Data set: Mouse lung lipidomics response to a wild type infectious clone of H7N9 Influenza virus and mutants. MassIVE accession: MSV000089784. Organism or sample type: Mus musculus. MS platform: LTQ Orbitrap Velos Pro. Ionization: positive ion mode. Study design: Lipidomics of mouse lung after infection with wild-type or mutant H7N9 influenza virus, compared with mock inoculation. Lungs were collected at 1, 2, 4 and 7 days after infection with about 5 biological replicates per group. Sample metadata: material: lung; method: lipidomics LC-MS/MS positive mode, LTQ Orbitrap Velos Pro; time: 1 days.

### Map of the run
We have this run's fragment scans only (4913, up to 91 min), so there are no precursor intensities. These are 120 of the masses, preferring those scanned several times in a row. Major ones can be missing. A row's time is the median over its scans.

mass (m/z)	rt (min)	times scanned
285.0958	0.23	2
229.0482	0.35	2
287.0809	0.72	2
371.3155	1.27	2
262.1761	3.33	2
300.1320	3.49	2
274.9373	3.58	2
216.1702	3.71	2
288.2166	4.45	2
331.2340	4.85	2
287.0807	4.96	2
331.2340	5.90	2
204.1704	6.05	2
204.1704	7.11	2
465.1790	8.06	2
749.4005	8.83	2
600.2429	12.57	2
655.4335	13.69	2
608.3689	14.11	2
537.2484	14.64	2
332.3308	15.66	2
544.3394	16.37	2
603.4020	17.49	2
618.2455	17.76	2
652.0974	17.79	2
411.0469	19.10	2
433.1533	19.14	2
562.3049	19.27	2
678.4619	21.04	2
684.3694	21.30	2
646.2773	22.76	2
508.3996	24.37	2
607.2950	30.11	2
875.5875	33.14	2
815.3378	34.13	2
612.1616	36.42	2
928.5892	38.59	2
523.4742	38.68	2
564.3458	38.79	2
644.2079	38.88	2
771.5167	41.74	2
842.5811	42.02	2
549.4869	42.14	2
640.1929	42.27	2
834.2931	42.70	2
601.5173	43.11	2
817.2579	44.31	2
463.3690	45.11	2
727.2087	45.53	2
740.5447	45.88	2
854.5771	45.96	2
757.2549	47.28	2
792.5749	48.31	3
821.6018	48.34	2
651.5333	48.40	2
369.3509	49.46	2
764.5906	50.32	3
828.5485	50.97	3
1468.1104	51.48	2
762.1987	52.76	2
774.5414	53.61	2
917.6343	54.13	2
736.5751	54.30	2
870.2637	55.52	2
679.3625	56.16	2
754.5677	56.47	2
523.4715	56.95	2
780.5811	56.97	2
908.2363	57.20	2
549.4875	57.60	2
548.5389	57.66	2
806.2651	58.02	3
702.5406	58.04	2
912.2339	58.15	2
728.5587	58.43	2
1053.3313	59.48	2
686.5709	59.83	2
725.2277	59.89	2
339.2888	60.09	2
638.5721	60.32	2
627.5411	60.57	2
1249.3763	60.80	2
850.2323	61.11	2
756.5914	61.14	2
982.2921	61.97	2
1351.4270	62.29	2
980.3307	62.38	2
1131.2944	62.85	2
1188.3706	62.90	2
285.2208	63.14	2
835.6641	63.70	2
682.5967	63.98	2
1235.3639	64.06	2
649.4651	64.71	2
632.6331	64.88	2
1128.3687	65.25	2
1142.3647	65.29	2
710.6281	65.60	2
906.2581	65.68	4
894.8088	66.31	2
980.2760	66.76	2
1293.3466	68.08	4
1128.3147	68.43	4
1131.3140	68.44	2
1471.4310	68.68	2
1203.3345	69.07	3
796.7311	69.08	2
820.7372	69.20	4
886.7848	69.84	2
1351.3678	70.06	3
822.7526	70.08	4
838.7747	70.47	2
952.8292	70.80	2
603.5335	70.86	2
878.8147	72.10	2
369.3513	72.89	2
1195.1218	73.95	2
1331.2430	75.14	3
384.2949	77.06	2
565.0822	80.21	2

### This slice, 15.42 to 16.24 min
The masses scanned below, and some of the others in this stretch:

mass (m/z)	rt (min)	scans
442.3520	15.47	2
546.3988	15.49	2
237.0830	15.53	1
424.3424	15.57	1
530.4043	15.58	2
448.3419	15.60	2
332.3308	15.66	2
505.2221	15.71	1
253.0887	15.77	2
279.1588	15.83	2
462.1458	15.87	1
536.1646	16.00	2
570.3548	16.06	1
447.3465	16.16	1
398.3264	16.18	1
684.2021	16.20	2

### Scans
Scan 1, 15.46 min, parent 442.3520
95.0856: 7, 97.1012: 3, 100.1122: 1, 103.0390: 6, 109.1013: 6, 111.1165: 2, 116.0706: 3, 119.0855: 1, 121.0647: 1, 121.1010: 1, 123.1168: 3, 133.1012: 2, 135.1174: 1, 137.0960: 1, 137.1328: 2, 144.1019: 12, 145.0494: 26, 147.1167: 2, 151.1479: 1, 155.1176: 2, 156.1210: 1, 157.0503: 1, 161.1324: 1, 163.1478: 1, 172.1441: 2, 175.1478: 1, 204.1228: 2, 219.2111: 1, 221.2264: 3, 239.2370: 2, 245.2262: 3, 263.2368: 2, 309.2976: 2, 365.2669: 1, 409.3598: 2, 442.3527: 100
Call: Fragment formulas: 145.0494 C6H9O4+, 144.1019 C7H14NO2+. Tentative composition C25H48NO5+. (p = 0.59)

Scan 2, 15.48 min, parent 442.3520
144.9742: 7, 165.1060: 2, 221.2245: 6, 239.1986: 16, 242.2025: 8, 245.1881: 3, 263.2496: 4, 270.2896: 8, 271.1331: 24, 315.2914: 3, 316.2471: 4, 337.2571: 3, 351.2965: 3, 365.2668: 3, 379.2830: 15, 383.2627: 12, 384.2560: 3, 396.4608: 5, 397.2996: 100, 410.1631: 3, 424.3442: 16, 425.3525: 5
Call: Composition C25H48NO5+; not identified further. A better scan would help confirm this.

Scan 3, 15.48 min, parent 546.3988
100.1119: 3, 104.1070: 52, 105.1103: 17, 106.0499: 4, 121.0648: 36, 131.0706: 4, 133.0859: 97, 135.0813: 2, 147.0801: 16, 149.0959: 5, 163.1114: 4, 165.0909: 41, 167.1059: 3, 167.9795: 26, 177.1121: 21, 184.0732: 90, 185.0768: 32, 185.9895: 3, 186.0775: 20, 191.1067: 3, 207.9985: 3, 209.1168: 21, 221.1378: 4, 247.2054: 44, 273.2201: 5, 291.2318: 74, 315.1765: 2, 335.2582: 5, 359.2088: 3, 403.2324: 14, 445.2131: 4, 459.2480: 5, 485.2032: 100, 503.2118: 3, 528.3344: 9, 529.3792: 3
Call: Fragments with one fitting formula: 133.0859 C6H13O3+, 121.0648 C8H9O+, 104.1070 C5H14NO+. Often a marker: 133.0859 (polyethylene glycol unit), 104.1070 (choline); isomers are possible. No confident formula. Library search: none.

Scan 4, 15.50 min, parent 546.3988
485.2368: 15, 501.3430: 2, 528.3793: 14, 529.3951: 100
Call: Composition C29H56NO8+; not identified further. A better scan would help confirm this. (p = 0.98)

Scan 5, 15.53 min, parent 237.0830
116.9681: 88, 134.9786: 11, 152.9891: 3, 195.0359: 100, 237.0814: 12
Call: Likely inorganic or metal-containing ion. (p = 0.93)

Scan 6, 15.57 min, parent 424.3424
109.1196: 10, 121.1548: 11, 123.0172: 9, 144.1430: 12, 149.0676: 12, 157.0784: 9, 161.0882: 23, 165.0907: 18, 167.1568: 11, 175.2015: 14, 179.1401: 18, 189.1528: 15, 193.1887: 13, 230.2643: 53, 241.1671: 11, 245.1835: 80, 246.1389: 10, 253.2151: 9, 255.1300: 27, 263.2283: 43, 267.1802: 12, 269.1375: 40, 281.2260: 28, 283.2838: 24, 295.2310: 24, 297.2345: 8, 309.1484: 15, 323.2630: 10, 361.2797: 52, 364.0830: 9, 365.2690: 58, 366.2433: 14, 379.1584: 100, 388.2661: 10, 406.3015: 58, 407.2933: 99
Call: Neutral losses: C3H9N to 365.2690. No confident formula. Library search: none.

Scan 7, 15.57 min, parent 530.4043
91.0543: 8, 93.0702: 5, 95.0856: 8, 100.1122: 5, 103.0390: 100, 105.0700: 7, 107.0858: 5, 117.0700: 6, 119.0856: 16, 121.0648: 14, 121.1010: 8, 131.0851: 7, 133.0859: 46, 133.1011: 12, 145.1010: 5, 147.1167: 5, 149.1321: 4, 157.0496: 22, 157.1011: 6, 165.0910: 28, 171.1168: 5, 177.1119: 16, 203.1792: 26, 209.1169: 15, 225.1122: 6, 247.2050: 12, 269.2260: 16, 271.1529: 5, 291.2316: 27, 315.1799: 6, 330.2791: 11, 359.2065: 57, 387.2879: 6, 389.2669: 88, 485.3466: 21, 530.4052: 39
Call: Neutral losses: C2H7N to 485.3466. Fragment formulas: 359.2065 C18H31O7+, 291.2316 C19H31O2+, 165.0910 C10H13O2+, 103.0390 C4H7O3+. Likely formula C29H52O7 ([M+NH4]+, ion C29H56NO7+). (p = 0.71).
Ranked candidates for C29H52O7 [M+NH4]+:
  CCCCCCCCCc1ccc(OCCOCCOCCOCCOCCOCCOCC)cc1 0.07
  CCCCCCCCCCCc1ccc(OCCOCCOCCOCCOCCOCCO)cc1 (in silico) 0.03
  CC(C)OCCOCCOCCOCCOCCOCCOc1ccc(C(C)(C)CC(C)(C)C)cc1 (in silico) 0.03
  not listed 0.87

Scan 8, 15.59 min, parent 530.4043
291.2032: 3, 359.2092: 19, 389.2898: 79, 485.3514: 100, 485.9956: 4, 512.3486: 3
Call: Tentative composition C29H56NO7+. A better scan would help confirm this.

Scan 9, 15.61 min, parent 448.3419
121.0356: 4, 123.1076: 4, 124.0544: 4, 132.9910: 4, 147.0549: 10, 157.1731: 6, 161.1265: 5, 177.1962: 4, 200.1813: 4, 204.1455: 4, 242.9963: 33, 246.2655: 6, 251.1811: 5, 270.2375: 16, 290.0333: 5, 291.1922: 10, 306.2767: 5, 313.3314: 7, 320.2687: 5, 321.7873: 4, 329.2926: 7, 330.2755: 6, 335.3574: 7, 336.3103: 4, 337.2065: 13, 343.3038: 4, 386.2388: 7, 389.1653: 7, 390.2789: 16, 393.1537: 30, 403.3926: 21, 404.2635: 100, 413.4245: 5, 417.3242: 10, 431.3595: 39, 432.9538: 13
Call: Tentative composition C27H46NO4+. Much of the strong signal is not assigned to this ion.

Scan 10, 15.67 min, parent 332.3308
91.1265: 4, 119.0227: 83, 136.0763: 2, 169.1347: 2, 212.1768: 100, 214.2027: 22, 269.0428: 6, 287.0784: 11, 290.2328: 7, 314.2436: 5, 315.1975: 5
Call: Composition C23H42N+; not identified further. A better scan would help confirm this. Much of the strong signal is not assigned to this ion.

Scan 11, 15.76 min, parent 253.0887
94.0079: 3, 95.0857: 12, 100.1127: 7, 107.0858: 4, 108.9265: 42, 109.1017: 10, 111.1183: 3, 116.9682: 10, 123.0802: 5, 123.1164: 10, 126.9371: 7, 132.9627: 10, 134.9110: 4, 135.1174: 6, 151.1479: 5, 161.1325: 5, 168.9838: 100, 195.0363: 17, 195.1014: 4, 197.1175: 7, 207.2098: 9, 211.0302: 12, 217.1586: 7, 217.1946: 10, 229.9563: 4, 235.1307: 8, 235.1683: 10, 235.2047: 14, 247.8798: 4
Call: Fragments with one fitting formula: 135.1174 C10H15+, 123.1164 C9H15+, 109.1017 C8H13+, 95.0857 C7H11+. No confident formula. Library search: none.

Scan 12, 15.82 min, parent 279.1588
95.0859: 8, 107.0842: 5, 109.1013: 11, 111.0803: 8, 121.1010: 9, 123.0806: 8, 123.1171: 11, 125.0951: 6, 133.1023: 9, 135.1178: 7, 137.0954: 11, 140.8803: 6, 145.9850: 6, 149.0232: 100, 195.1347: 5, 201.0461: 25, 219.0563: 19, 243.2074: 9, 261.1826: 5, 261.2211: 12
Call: Likely formula C16H22O4 ([M+H]+, ion C16H23O4+). (p = 0.93) Likely class: Benzene and substituted derivatives. A better scan would help confirm this.

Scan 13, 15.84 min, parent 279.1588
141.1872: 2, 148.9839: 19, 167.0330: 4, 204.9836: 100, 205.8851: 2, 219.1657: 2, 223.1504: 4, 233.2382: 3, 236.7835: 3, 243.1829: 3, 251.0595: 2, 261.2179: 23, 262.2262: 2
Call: Composition C16H23O4+; not identified further. A better scan would help confirm this. Much of the strong signal is not assigned to this ion.

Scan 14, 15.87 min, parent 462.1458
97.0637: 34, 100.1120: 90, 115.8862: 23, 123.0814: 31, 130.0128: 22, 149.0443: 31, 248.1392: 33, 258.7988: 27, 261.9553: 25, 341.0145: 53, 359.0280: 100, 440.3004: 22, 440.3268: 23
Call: Likely siloxane background ion. (p = 0.95)

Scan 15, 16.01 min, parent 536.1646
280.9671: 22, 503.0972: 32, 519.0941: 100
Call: Likely siloxane background ion. A better scan would help confirm this. (p = 0.93)

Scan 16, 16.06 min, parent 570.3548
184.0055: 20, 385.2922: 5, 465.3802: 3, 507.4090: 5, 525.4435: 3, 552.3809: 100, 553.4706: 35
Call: Composition C30H53NO7P+; not identified further. A better scan would help confirm this. Much of the strong signal is not assigned to this ion.

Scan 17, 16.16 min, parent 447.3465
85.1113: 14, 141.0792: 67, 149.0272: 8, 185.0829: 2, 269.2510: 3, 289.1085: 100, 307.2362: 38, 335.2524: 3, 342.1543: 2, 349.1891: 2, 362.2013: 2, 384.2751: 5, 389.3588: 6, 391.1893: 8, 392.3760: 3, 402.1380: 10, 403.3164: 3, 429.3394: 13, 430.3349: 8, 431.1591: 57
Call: Tentative composition C28H47O4+. Much of the strong signal is not assigned to this ion.

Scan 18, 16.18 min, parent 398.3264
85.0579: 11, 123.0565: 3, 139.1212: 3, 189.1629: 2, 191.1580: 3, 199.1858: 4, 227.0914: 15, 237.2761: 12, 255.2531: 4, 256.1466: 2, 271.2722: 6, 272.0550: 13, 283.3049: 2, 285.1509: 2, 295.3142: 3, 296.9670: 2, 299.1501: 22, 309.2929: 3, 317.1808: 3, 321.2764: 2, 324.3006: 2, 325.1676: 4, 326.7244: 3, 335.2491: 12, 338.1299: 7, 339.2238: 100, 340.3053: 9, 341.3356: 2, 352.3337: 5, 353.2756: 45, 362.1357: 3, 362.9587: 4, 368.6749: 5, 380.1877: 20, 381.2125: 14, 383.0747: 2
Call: Composition C23H44NO4+; not identified further. A better scan would help confirm this. Much of the strong signal is not assigned to this ion.

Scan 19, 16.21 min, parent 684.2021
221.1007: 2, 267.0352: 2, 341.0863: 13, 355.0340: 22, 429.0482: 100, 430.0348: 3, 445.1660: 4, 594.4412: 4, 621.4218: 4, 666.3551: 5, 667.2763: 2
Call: Likely siloxane background ion. A better scan would help confirm this. (p = 0.93)

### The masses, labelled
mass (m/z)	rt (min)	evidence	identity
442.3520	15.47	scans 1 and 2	tentatively C25H48NO5+
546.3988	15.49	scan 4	probably C29H56NO8+
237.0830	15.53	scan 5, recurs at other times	probably an inorganic or metal-containing ion (perhaps background, or a peak's tail)
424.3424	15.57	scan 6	not assigned
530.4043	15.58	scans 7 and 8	probably C29H52O7 [M+NH4]+
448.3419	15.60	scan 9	tentatively C27H46NO4+ (the spectrum may be mixed)
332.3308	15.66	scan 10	probably C23H42N+ (the spectrum may be mixed)
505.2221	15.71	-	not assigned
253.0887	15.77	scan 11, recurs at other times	not assigned (perhaps background, or a peak's tail)
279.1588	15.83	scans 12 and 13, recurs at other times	probably C16H22O4 [M+H]+ (perhaps background, or a peak's tail)
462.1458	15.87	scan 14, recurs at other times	probably a siloxane background ion (perhaps background, or a peak's tail)
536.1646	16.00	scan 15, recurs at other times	probably a siloxane background ion (perhaps background, or a peak's tail)
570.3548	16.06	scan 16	probably C30H53NO7P+ (the spectrum may be mixed)
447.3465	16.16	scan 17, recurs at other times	tentatively C28H47O4+ (the spectrum may be mixed) (perhaps background, or a peak's tail)
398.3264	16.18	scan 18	probably C23H44NO4+ (the spectrum may be mixed)
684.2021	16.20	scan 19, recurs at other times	probably a siloxane background ion (perhaps background, or a peak's tail)